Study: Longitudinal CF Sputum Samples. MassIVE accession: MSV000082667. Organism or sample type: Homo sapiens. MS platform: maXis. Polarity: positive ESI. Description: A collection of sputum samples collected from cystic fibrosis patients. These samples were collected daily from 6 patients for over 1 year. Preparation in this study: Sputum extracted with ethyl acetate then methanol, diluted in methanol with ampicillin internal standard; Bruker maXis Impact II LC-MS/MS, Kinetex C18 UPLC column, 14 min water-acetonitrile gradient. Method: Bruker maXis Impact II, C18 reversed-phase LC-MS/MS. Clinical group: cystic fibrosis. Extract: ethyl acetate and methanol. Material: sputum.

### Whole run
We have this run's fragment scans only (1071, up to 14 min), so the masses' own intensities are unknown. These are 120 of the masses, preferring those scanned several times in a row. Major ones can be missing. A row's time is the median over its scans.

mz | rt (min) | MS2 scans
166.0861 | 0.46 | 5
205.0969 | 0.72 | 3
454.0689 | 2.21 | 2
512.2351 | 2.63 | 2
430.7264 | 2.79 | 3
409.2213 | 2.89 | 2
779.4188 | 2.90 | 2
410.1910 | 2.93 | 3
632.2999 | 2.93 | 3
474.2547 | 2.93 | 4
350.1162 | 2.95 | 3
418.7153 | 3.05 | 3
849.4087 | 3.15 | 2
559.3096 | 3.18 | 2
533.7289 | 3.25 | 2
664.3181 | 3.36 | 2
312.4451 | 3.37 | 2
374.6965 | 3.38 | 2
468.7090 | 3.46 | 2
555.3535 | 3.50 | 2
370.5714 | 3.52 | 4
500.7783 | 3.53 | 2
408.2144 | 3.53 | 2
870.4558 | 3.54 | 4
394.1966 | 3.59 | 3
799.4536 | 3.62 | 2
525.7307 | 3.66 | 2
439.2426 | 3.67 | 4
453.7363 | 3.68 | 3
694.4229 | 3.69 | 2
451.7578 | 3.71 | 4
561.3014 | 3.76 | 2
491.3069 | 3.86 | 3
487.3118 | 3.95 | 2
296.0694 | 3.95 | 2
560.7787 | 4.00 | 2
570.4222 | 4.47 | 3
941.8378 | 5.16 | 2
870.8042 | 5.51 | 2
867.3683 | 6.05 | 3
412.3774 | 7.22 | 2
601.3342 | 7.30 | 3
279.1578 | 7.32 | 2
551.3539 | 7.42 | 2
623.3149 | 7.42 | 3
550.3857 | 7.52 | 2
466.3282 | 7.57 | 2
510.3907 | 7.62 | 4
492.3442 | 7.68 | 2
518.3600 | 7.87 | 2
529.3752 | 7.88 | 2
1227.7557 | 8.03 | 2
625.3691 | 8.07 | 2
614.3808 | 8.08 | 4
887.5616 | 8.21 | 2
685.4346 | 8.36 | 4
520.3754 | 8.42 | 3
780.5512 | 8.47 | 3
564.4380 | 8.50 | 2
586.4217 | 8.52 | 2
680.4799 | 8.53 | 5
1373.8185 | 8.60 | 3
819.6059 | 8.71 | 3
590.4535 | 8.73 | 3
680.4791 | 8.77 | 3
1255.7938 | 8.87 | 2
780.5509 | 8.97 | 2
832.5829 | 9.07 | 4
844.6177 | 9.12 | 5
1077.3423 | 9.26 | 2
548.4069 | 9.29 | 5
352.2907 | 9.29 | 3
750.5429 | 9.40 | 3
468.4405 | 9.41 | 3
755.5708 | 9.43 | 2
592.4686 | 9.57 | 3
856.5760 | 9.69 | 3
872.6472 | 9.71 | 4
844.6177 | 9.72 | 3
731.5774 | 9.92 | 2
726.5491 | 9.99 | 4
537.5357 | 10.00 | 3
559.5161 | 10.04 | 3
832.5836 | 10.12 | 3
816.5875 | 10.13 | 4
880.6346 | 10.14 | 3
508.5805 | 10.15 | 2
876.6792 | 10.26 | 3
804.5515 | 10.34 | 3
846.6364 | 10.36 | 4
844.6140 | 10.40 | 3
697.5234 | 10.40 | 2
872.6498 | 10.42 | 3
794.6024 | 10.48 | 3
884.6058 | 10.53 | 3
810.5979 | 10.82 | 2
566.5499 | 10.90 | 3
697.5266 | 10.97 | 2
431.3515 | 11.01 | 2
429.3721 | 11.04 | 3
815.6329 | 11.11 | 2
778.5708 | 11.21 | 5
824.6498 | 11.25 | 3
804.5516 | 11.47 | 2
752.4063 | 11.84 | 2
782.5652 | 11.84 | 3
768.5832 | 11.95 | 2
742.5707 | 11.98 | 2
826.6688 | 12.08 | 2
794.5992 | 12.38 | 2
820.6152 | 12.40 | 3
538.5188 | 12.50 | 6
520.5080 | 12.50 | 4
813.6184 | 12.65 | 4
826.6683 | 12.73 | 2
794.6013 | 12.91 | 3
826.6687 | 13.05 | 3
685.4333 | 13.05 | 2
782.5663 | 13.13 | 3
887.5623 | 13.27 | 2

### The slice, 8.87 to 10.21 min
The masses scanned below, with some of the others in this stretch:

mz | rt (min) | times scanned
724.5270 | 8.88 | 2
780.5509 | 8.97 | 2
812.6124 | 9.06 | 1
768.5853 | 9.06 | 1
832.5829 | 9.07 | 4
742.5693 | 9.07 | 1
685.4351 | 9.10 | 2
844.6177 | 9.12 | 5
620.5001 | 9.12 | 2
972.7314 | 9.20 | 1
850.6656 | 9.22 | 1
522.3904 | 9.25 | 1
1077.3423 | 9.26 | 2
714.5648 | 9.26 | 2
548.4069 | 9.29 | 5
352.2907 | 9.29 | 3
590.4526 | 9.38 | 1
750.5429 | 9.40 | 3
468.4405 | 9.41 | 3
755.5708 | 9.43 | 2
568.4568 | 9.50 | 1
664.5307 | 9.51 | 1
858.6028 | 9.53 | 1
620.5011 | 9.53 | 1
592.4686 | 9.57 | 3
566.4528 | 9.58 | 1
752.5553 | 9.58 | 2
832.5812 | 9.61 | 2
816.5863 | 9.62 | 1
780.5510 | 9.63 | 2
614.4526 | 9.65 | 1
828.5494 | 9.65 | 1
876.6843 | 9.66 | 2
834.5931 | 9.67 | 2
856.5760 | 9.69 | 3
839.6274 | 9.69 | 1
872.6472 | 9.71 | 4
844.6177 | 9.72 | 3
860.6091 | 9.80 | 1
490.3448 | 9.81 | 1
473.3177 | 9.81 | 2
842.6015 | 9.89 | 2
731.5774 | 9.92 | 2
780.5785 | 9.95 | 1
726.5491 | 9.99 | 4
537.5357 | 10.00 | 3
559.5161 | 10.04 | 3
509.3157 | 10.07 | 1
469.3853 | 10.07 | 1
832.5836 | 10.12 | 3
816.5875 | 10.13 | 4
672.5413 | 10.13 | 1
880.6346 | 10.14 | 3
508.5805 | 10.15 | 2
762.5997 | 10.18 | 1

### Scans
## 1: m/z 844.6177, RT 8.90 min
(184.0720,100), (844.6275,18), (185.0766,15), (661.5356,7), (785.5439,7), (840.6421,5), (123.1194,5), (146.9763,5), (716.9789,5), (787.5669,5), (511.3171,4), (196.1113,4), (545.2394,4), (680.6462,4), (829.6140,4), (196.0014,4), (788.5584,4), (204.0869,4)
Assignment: Best ion formula, uncertain: C48H88NNaO7P+. The call may need more than this one scan.

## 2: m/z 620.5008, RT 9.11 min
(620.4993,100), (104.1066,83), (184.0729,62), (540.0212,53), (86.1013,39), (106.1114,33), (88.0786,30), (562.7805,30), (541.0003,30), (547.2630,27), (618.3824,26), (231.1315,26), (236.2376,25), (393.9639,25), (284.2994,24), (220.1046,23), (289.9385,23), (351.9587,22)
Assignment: A weak lead: LPC O-26:1, C34H70NO6P, [M+H]+. Much of the strong signal is not assigned to this ion.

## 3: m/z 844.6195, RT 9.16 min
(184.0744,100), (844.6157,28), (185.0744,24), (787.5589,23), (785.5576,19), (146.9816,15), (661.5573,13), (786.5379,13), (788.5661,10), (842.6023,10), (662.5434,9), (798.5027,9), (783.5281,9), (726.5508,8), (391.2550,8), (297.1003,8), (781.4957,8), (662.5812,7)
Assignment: Best ion formula, uncertain: C50H87NO7P+.

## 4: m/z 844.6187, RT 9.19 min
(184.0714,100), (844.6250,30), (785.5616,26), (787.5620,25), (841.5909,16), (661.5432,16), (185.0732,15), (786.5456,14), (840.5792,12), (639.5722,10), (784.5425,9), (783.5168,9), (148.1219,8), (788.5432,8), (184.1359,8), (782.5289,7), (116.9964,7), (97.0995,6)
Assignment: Best ion formula, uncertain: C50H87NO7P+.

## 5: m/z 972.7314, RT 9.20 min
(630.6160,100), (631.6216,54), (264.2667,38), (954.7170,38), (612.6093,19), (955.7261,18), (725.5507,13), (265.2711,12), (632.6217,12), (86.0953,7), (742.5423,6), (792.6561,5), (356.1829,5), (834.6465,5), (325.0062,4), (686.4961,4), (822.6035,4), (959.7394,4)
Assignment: The ion is C54H102NO13+. A better scan would help confirm this.

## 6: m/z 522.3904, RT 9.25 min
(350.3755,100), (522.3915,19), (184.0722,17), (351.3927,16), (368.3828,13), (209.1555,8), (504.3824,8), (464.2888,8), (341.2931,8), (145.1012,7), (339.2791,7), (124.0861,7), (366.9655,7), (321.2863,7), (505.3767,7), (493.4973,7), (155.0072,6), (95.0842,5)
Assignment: The ion is C27H57NO6P+.

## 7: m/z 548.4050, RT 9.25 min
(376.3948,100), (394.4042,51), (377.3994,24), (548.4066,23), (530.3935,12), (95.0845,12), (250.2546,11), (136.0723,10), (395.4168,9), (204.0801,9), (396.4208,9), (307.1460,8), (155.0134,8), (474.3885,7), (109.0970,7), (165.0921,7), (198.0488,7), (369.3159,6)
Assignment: Probably LPE O-24:2, C29H58NO6P, as [M+H]+. (p = 0.76).
Peaks:
369.3159 C26H41O+
376.3948 C26H50N+
394.4042 C26H52NO+
396.4208 C26H54NO+
548.4066 C29H59NO6P+ (precursor)

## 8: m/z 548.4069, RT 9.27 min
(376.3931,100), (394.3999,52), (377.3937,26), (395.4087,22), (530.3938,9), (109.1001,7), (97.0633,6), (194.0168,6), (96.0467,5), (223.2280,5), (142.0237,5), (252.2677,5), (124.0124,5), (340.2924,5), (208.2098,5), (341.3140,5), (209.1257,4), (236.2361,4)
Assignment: Best ion formula, uncertain: C29H59NO6P+. A better scan would help confirm this.

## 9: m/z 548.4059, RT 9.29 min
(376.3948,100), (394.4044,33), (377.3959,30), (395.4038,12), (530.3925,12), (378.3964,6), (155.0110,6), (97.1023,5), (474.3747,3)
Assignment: Probably LPE O-24:2, C29H58NO6P, as [M+H]+. (p = 0.80).
Peaks:
155.0110 C3H8O5P+
376.3948 C26H50N+
394.4044 C26H52NO+

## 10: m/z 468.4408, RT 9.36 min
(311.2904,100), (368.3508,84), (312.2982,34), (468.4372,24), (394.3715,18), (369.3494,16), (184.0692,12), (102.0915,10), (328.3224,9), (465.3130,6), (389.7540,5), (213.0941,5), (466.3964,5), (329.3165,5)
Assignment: Best ion formula, uncertain: C29H58NO3+. The call may need more than this one scan.

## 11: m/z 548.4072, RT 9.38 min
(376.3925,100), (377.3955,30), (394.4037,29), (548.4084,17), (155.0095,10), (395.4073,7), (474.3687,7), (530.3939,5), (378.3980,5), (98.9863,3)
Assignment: Probably LPE O-24:2, C29H58NO6P, as [M+H]+. (p = 0.80).
Peaks:
155.0095 C3H8O5P+
376.3925 C26H50N+
394.4037 C26H52NO+
474.3687 C26H53NO4P+
548.4084 C29H59NO6P+ (precursor)

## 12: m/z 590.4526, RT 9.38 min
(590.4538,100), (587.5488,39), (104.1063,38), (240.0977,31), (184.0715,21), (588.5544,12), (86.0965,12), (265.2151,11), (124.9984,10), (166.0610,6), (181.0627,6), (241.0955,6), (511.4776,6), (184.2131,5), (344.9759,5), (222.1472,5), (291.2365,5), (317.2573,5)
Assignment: Best ion formula, uncertain: C32H65NO6P+.

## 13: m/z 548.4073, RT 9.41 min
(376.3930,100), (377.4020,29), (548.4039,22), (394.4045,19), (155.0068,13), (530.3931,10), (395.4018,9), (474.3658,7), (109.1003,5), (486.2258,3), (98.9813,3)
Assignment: Probably LPE O-24:2, C29H58NO6P, as [M+H]+. (p = 0.80).
Peaks:
109.1003 C8H13+
376.3930 C26H50N+
394.4045 C26H52NO+
548.4039 C29H59NO6P+ (precursor)

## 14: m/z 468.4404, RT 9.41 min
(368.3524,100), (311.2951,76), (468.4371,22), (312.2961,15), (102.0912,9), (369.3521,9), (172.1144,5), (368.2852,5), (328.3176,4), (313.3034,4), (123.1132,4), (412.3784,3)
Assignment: Tentatively CCCCCCCCCCCCCCCCCC(=O)OCCN1C(C)(C)CC(O)CC1(C)C or a related isomer (C29H57NO3, [M+H]+). (p = 0.62).
Peaks:
102.0912 C5H12NO+
311.2951 C20H39O2+
368.3524 C23H46NO2+
369.3521 C27H45+
468.4371 C29H58NO3+ (precursor)

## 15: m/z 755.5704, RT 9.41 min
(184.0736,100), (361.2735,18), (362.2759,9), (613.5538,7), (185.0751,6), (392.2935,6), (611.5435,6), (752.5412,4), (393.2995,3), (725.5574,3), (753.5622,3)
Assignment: Likely formula C42H79N2O7P ([M+H]+, ion C42H80N2O7P+). (p = 0.83).
Peaks:
361.2735 C23H37O3+

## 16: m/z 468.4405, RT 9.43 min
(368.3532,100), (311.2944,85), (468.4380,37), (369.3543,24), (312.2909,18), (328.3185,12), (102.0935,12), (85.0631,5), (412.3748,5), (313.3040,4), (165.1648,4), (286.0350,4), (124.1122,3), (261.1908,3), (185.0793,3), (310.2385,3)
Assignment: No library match. Tentative formulas, best first: C29H58NO3+, score 0.77. Top candidate: [M+H]+ of C29H57NO3. If C29H58NO3+: assigned ions: 368.3532 C23H46NO2+, 312.2909 C19H38NO2+, 311.2944 C20H39O2+.

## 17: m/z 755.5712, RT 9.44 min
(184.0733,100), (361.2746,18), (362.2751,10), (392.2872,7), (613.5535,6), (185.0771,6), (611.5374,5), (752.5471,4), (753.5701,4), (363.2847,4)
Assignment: Likely formula C42H79N2O7P ([M+H]+, ion C42H80N2O7P+). (p = 0.83).
Peaks:
361.2746 C23H37O3+

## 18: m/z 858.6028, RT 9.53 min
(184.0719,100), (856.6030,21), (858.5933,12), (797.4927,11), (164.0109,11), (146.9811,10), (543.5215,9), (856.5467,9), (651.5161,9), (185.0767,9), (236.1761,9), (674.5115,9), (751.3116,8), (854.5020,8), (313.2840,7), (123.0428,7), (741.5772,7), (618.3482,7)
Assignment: Best ion formula, uncertain: C50H85NO8P+. A better scan would help confirm this.

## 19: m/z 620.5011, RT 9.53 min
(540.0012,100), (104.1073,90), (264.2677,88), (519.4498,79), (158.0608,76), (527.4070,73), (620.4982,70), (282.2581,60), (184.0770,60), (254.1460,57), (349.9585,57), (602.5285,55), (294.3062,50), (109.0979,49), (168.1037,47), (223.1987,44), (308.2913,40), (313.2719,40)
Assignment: Best ion formula, uncertain: C34H71NO6P+.

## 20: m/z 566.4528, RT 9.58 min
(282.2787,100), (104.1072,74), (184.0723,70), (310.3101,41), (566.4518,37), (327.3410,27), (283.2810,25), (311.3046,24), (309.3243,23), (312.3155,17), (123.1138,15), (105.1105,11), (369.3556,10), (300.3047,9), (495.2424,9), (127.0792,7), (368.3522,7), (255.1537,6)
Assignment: Probably LPC O-22:0, C30H64NO6P, as [M+H]+.

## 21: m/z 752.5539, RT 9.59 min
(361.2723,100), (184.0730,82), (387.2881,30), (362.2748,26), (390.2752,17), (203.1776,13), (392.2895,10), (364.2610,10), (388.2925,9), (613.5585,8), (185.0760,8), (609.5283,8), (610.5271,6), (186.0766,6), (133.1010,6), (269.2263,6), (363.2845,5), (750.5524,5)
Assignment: Probably PE O-36:2, C41H80NO7P, as [M+Na]+. Another ion of the same compound would help confirm this. (p = 0.87).
Peaks:
133.1010 C10H13+
269.2263 C20H29+

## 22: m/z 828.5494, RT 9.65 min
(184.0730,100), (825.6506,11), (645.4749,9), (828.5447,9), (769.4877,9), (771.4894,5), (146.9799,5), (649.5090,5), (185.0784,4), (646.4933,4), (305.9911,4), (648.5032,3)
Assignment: The ion is C46H80NNaO8P+. Another ion of the same compound would help confirm this. (p = 0.93)

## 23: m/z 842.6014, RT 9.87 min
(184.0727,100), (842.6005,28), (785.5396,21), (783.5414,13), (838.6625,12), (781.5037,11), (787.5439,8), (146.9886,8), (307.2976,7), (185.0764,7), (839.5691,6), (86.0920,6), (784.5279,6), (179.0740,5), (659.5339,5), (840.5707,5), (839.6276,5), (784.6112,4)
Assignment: The ion is C48H86NNaO7P+. Another ion of the same compound would help confirm this. (p = 0.95).
Peaks:
307.2976 C19H40NaO+
784.5279 C44H76NNaO7P+
842.6005 C48H86NNaO7P+ (precursor)

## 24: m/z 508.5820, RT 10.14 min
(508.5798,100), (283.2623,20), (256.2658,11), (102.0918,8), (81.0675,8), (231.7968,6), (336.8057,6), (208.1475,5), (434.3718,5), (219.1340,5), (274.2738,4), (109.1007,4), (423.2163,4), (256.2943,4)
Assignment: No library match. No formula scored well. Low-mass fragments fit 109.1007 C8H13+, 102.0918 C5H12NO+.

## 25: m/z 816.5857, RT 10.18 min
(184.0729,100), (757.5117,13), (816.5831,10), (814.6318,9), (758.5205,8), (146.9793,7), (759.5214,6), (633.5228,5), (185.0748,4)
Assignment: Best ion formula, uncertain: C46H84NNaO7P+. (p = 0.85). Class: Glycerophospholipids.
Peaks:
757.5117 C43H75NaO7P+
816.5831 C46H84NNaO7P+ (precursor)

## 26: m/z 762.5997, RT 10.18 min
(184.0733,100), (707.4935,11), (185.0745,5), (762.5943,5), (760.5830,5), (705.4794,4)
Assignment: Lipid PC 34:0 (C42H84NO8P, [M+H]+); chains and positions are not fixed. (p = 0.91)

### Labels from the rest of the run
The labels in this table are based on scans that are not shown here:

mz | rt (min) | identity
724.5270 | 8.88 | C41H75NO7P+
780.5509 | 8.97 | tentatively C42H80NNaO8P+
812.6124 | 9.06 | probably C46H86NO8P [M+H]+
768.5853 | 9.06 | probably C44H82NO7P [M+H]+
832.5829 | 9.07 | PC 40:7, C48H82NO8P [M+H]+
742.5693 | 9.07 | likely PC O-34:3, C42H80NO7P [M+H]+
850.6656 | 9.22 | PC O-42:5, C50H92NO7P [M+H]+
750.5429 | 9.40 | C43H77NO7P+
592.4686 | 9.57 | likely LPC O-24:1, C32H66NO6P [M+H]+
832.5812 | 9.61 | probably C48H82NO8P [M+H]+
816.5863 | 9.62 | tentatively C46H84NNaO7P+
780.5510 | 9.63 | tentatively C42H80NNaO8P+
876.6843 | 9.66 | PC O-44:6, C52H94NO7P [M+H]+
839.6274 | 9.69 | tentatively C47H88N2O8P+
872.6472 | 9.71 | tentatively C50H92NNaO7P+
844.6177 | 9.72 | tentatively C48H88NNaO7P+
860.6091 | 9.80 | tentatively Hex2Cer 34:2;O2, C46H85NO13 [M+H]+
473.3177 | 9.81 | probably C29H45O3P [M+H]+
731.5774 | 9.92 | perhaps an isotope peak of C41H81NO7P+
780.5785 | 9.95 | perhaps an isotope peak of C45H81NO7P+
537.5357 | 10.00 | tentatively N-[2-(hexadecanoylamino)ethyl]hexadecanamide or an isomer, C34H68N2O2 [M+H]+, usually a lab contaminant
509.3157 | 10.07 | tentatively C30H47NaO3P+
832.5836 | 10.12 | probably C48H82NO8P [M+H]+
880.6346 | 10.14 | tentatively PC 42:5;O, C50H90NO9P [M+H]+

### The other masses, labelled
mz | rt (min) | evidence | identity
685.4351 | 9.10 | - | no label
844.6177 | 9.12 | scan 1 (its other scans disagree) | tentatively C48H88NNaO7P+
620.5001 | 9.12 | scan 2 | tentatively LPC O-26:1, C34H70NO6P [M+H]+ (the spectrum may be mixed)
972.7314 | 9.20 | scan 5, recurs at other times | probably C54H102NO13+ (perhaps background, or a peak's tail)
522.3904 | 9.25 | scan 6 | probably C27H57NO6P+
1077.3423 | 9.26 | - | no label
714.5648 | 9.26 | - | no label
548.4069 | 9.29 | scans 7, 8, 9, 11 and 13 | likely LPE O-24:2, C29H58NO6P [M+H]+
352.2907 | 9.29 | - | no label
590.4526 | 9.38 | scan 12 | tentatively C32H65NO6P+
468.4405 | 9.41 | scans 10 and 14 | tentatively CCCCCCCCCCCCCCCCCC(=O)OCCN1C(C)(C)CC(O)CC1(C)C or an isomer, C29H57NO3 [M+H]+, usually a lab contaminant
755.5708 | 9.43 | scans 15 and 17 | probably C42H79N2O7P [M+H]+
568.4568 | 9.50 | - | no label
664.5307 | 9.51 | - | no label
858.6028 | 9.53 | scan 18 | tentatively C50H85NO8P+
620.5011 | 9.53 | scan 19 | tentatively C34H71NO6P+
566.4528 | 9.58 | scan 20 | likely LPC O-22:0, C30H64NO6P [M+H]+
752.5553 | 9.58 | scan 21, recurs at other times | likely PE O-36:2, C41H80NO7P [M+Na]+ (perhaps background, or a peak's tail)
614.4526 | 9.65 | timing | probably [M+Na]+ of the molecule that gives 592.4686 (likely LPC O-24:1)
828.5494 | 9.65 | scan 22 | probably C46H80NNaO8P+
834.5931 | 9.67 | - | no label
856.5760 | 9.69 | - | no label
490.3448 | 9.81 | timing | probably [M+NH4]+ of the molecule that gives 473.3177 (C29H45O3P)
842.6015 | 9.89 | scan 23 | probably C48H86NNaO7P+
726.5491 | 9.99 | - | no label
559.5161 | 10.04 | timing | probably [M+Na]+ of the molecule that gives 537.5357 (tentatively N-[2-(hexadecanoylamino)ethyl]hexadecanamide or an isomer), usually a lab contaminant
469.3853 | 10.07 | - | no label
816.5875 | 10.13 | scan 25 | tentatively C46H84NNaO7P+
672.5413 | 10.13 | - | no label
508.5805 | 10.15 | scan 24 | no label
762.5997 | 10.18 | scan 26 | PC 34:0, C42H84NO8P [M+H]+

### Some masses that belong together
- At 9.57 min, 2 masses probably come from one molecule, likely LPC O-24:1 (C32H66NO6P): 592.4686 [M+H]+ and 614.4526 [M+Na]+.
- At 9.81 min, 2 masses probably come from one molecule, C29H45O3P: 473.3177 [M+H]+ and 490.3448 [M+NH4]+.
- At 10.00 min, 2 masses probably come from one molecule, tentatively N-[2-(hexadecanoylamino)ethyl]hexadecanamide or an isomer (C34H68N2O2), usually a lab contaminant: 537.5357 [M+H]+ and 559.5161 [M+Na]+.